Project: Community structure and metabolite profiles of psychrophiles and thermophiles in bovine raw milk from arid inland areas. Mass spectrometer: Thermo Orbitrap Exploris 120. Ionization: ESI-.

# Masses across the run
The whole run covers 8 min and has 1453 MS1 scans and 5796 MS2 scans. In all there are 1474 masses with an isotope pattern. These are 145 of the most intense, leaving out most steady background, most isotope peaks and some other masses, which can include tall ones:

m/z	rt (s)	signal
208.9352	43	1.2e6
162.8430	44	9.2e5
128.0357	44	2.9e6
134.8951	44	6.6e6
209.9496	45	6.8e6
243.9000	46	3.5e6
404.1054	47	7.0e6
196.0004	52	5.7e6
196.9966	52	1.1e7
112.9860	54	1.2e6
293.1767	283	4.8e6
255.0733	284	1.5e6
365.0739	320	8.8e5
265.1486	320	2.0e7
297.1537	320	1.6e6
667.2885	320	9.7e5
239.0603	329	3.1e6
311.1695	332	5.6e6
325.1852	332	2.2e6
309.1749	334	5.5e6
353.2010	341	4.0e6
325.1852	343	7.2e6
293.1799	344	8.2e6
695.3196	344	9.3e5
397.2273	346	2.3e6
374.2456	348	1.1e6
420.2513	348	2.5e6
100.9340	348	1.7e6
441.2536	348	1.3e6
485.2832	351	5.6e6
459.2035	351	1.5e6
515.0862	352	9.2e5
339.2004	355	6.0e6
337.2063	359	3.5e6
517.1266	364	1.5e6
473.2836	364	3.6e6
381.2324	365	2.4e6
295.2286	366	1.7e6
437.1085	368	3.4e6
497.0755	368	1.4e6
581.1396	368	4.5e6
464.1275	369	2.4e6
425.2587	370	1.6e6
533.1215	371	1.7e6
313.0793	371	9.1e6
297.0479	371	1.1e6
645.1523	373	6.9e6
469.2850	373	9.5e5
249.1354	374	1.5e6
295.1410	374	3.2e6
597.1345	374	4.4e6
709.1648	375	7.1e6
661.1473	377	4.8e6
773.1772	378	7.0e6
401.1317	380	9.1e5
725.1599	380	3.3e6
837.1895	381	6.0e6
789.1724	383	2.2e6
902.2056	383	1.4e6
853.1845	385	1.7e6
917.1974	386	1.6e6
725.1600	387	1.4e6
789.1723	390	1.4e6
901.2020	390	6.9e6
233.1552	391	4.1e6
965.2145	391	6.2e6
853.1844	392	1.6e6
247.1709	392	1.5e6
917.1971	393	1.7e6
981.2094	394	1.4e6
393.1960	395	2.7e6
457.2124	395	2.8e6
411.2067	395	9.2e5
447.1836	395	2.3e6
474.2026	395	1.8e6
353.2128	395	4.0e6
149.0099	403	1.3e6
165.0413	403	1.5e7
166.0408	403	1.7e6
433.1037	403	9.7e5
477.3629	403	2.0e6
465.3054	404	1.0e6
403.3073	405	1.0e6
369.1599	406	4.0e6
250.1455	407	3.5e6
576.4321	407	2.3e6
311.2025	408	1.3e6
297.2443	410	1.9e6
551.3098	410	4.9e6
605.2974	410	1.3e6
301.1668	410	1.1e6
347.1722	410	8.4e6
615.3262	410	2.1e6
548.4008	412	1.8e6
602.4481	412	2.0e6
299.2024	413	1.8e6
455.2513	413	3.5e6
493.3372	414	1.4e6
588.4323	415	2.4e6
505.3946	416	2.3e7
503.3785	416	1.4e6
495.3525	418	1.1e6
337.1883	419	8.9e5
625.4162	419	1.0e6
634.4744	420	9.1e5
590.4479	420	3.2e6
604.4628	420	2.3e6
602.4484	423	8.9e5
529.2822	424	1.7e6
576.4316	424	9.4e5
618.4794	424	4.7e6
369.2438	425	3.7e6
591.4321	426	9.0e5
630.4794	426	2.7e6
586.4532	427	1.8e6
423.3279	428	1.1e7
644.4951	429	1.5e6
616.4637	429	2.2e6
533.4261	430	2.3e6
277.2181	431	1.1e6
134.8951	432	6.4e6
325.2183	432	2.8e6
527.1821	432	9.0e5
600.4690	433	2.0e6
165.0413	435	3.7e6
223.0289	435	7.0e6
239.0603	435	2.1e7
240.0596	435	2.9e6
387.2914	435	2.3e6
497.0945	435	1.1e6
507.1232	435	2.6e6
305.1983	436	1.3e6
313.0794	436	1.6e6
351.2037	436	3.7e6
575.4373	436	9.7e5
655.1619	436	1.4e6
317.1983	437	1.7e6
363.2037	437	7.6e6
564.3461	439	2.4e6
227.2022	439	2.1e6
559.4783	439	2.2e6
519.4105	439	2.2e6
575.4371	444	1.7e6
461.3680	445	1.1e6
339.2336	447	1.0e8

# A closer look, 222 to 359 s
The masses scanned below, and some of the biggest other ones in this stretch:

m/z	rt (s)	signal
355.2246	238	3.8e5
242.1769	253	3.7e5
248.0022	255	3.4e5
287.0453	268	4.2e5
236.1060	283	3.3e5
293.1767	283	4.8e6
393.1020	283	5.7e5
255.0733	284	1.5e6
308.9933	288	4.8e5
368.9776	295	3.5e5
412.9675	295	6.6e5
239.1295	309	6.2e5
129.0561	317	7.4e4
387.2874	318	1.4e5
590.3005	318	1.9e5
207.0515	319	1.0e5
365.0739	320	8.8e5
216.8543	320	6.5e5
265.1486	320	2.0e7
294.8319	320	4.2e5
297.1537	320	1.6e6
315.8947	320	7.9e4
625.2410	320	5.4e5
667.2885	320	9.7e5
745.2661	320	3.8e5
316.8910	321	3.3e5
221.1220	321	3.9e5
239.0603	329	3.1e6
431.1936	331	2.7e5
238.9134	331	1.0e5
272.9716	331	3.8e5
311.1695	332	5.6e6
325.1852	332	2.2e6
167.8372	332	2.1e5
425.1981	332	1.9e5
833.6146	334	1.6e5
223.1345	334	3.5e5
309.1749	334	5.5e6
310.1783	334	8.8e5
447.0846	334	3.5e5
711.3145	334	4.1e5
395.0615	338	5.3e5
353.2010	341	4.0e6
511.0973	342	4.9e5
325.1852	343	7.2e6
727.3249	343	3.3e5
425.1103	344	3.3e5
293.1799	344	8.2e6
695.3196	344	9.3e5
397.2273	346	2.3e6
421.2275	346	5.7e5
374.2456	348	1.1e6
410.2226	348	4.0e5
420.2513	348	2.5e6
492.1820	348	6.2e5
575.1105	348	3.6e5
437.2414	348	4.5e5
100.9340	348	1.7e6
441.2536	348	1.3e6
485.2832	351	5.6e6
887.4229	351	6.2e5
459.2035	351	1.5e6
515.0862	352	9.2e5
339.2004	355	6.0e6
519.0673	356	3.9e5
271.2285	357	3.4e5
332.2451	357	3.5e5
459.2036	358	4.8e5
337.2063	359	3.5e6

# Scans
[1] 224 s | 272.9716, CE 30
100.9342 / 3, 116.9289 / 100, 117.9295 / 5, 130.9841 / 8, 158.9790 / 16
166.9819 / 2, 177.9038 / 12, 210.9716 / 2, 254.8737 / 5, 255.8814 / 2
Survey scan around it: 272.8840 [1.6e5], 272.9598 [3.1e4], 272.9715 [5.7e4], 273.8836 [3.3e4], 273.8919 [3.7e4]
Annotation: Reads as inorganic or metal-containing ion. The spectrum may be mixed.

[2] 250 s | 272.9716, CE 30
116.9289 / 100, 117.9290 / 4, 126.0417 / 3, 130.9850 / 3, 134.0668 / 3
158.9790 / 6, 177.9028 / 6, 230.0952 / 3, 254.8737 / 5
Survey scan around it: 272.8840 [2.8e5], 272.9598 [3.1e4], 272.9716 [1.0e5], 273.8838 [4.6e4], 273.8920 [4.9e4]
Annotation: Reads as inorganic or metal-containing ion. The spectrum may be mixed.

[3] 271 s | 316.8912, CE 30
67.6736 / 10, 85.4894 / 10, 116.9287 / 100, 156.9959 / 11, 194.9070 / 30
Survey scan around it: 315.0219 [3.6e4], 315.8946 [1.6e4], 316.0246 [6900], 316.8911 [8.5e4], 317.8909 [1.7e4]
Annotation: Reads as inorganic or metal-containing ion. A better scan would help confirm this.

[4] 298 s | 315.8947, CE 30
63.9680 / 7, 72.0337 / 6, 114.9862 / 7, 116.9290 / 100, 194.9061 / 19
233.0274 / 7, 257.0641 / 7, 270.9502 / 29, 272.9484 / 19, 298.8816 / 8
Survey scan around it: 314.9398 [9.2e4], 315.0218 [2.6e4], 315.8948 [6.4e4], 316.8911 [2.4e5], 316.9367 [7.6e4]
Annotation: Reads as inorganic or metal-containing ion.

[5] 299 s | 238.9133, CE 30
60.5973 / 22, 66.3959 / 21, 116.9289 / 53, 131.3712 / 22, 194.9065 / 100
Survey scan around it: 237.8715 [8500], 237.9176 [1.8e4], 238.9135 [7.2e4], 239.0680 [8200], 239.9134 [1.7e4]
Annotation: Reads as inorganic or metal-containing ion. A better scan would help confirm this.

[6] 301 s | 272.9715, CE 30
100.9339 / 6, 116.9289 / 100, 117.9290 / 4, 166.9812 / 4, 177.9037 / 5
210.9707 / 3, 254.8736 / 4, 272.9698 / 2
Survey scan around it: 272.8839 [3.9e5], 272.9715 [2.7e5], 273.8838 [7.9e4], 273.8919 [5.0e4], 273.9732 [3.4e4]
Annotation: Reads as inorganic or metal-containing ion. The spectrum may be mixed.

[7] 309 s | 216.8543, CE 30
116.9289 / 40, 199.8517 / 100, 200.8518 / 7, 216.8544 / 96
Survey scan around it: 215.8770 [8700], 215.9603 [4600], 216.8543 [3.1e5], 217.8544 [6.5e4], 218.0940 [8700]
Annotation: Reads as inorganic or metal-containing ion.

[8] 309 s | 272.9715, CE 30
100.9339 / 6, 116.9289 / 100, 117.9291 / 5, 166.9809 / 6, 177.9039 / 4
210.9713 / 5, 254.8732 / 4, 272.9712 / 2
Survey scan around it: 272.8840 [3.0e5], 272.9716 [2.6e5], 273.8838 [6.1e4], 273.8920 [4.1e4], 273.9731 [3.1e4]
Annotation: Reads as inorganic or metal-containing ion. The spectrum may be mixed.

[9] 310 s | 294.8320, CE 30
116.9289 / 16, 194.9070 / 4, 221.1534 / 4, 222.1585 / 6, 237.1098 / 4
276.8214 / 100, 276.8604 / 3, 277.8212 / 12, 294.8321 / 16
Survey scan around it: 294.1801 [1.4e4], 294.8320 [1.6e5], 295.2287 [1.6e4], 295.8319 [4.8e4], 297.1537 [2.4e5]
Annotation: Reads as inorganic or metal-containing ion.

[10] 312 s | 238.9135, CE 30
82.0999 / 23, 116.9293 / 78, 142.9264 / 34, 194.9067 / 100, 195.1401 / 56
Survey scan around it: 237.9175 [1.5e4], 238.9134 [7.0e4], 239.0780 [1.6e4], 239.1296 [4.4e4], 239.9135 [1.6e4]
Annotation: Reads as inorganic or metal-containing ion. The spectrum may be mixed.

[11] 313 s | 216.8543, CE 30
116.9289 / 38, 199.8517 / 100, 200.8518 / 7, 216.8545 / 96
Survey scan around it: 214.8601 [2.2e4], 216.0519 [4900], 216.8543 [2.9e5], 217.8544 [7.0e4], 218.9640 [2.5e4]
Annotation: Reads as inorganic or metal-containing ion.

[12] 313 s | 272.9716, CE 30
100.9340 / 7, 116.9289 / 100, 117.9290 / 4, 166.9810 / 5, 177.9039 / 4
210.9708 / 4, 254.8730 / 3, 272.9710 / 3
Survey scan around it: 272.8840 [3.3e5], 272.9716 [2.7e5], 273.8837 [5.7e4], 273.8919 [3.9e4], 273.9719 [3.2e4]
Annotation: Reads as inorganic or metal-containing ion. The spectrum may be mixed.

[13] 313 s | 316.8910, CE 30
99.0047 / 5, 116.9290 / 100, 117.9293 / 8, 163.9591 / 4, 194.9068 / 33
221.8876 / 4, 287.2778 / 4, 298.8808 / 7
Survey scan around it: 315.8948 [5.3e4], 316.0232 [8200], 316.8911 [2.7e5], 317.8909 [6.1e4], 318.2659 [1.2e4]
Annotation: Reads as inorganic or metal-containing ion.

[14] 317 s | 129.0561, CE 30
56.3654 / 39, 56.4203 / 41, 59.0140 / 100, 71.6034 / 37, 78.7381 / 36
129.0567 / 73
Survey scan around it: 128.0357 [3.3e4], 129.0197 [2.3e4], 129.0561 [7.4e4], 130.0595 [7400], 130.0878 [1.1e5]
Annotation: The ion is C6H9O3-. A better scan would help confirm this.

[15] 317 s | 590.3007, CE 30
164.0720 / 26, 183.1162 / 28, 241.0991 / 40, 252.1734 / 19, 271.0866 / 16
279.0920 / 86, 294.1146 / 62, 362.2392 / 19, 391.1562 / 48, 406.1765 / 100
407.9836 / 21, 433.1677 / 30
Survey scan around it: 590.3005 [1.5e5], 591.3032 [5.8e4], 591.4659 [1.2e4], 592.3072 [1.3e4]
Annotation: [M-H]- of C32H41N5O6; a weak lead is Nummularine B, CNC(C)C(=O)NC(C(=O)N1CCC2Oc3ccc(OC)c(c3)C=CNC(=O)C(Cc3ccccc3)NC(=O)C21)C(C)C or something close to it.
Annotated peaks:
  433.1677 C26H25O6-
  406.1765 C23H24N3O4-
  391.1562 C24H23O5-
  294.1146 C18H16NO3-
  279.0920 C17H13NO3-•
  241.0991 C14H13N2O2-
  164.0720 C9H10NO2-

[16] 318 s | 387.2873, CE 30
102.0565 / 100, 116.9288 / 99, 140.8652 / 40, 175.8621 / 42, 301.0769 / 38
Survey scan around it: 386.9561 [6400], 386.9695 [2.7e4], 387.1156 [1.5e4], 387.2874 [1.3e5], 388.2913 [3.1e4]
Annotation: Tentative composition C20H39N2O5-. Some main peaks are unassigned, so the spectrum may be mixed.

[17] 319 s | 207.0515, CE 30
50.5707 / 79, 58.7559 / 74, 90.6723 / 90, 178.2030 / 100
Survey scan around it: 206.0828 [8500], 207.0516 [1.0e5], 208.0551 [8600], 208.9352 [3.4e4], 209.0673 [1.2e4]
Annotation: The ion is C7H11O7-. A better scan would help confirm this. Some main peaks are unassigned, so the spectrum may be mixed.

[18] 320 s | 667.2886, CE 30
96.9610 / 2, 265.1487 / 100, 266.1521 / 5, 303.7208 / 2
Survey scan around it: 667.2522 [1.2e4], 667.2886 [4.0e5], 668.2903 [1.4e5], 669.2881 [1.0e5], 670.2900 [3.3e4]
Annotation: Ranked ion formulas (unconfirmed): C26H53O15P2- 0.77.

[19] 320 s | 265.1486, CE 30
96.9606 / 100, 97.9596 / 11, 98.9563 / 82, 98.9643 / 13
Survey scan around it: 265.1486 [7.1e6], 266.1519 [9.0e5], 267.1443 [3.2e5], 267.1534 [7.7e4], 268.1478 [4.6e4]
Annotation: [M-H]- of C12H26O4S; a weak lead is Dodecyl sulfate, CCCCCCCCCCCCOS(=O)(=O)O or something close to it. Some main peaks are unassigned, so the spectrum may be mixed.

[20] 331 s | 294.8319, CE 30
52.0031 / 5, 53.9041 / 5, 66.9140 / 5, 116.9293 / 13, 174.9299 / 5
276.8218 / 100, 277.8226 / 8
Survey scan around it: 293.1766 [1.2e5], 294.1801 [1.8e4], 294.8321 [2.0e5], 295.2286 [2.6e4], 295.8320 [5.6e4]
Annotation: Reads as inorganic or metal-containing ion.

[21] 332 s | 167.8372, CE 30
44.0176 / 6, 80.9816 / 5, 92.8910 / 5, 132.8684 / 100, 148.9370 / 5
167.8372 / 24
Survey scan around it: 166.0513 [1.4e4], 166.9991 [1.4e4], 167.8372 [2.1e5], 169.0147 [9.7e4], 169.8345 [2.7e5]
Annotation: Reads as inorganic or metal-containing ion.

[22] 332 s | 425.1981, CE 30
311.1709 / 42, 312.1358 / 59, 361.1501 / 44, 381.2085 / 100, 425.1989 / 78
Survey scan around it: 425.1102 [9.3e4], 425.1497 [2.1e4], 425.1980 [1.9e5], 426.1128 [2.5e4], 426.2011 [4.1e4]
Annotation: The ion is C25H29O6-. A better scan would help confirm this.

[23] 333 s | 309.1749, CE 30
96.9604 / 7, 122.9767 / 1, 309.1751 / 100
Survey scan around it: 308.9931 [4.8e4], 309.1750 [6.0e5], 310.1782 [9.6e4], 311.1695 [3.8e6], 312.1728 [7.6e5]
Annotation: Likely C12-ae1s (tentative), CCCCCCCCCCCCOCCOS(=O)(=O)O or a close isomer (C14H30O5S, [M-H]-). Class: Organic sulfuric acids and derivatives.
Annotated peaks:
  309.1751 C14H29O5S- (precursor)
  122.9767 C2H3O4S-
  96.9604 HO4S-

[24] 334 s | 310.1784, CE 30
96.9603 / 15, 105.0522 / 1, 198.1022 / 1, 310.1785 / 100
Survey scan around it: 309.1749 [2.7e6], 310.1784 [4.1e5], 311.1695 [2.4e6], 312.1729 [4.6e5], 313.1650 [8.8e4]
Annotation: Likely C12-ae1s (tentative), CCCCCCCCCCCCOCCOS(=O)(=O)O or a close isomer (C14H30O5S, [M-H]-). Class: Organic sulfuric acids and derivatives. What was isolated is the M+1 isotope of that ion.

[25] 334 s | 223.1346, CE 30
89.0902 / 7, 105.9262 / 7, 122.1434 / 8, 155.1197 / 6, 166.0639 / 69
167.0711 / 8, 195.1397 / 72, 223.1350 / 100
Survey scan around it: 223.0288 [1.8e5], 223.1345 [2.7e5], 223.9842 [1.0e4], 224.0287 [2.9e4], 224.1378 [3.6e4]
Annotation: Ion C13H19O3-, likely [M-H]- of C13H20O3; structure open.
Annotated peaks:
  223.1350 C13H19O3- (precursor)
  195.1397 C12H19O2- (CO lost)
  167.0711 C9H11O3- (C4H8 lost)
  166.0639 C9H10O3-•

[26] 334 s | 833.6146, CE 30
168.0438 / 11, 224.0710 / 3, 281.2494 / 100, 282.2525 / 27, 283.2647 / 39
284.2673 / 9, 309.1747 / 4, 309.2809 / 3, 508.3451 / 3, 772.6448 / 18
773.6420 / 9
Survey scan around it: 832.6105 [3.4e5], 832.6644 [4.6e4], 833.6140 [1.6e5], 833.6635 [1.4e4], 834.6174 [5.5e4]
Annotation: [M+HCOO]- of PC 36:1, C44H86NO8P. What was isolated is the M+1 isotope of that ion.

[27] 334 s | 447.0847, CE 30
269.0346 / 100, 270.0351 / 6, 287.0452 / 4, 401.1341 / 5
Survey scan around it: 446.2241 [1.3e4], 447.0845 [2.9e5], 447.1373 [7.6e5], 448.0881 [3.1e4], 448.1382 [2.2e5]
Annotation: Ranked ion formulas (unconfirmed): C23H15N2O8- 0.51. If right, neutral C23H16N2O8, [M-H]-. The spectrum may be mixed.

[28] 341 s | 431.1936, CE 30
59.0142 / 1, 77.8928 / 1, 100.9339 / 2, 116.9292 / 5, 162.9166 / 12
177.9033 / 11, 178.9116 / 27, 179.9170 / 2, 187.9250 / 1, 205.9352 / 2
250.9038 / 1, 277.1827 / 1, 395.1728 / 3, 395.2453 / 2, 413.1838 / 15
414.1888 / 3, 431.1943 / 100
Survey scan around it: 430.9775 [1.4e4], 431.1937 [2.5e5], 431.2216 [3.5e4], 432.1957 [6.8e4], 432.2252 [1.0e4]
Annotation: Tentative composition C20H31O10-. A better scan would help confirm this.

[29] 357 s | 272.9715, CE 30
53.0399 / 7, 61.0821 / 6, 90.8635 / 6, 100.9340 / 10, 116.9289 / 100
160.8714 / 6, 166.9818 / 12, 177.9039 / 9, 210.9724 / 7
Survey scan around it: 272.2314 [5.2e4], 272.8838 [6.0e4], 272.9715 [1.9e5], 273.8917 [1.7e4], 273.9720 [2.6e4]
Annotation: Reads as inorganic or metal-containing ion.

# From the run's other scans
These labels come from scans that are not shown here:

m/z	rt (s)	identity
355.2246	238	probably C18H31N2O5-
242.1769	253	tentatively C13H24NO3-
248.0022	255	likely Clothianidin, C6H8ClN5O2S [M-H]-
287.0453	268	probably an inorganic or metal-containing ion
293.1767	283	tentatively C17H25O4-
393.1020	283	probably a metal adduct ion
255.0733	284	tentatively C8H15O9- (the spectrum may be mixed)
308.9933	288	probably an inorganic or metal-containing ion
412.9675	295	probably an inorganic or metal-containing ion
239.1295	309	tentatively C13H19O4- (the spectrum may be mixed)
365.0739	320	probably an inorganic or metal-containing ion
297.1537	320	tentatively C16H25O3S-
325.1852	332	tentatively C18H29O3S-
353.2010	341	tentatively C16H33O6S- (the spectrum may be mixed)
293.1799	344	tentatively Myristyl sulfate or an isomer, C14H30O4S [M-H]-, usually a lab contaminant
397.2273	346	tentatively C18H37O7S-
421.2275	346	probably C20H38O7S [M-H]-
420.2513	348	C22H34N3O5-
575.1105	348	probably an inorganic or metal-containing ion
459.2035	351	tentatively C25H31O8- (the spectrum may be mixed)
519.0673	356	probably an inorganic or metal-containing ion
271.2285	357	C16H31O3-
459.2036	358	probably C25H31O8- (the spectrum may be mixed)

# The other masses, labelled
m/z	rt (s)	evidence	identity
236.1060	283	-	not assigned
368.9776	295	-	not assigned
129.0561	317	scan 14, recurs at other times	probably C6H9O3- (perhaps background, or a peak's tail)
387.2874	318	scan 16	tentatively C20H39N2O5- (the spectrum may be mixed)
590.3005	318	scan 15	tentatively Nummularine B or an isomer, C32H41N5O6 [M-H]-
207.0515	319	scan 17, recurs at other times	probably C7H11O7- (the spectrum may be mixed) (perhaps background, or a peak's tail)
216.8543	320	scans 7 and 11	probably an inorganic or metal-containing ion
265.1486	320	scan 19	tentatively Dodecyl sulfate or an isomer, C12H26O4S [M-H]- (the spectrum may be mixed), usually a lab contaminant
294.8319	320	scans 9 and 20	probably an inorganic or metal-containing ion
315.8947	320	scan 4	probably an inorganic or metal-containing ion
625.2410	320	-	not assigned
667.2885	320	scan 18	not assigned
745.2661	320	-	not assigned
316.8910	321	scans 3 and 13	probably an inorganic or metal-containing ion
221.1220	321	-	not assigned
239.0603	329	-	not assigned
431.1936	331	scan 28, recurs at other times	tentatively C20H31O10- (perhaps background, or a peak's tail)
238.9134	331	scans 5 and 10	probably an inorganic or metal-containing ion
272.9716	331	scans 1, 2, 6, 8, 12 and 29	probably an inorganic or metal-containing ion
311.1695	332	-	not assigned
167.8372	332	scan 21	probably an inorganic or metal-containing ion
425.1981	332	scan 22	probably C25H29O6-
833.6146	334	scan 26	perhaps an isotope peak of C45H87NO10P-
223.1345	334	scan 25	probably C13H20O3 [M-H]-
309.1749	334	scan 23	likely C12-ae1s (tentative) or an isomer, C14H30O5S [M-H]-, usually a lab contaminant
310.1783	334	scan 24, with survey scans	probably an isotope peak of 309.1749
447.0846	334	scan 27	not assigned
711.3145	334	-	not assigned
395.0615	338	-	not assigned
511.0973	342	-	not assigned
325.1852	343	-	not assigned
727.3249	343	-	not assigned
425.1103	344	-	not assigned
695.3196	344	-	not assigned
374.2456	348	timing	probably [M-H]- of the molecule that gives 420.2513 (C21H33N3O3)
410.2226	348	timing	probably [M+Cl]- of the molecule that gives 420.2513 (C21H33N3O3)
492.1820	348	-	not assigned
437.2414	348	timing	probably [M+NO3]- of the molecule that gives 420.2513 (C21H33N3O3)
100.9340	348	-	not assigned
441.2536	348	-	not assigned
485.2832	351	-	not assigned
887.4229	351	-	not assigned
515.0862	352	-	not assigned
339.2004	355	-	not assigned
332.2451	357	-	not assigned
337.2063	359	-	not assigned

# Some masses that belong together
- At 348 s, 4 masses probably come from one molecule, C21H33N3O3: 420.2513 [M+HCOO]-, 374.2456 [M-H]-, 410.2226 [M+Cl]- and 437.2414 [M+NO3]-.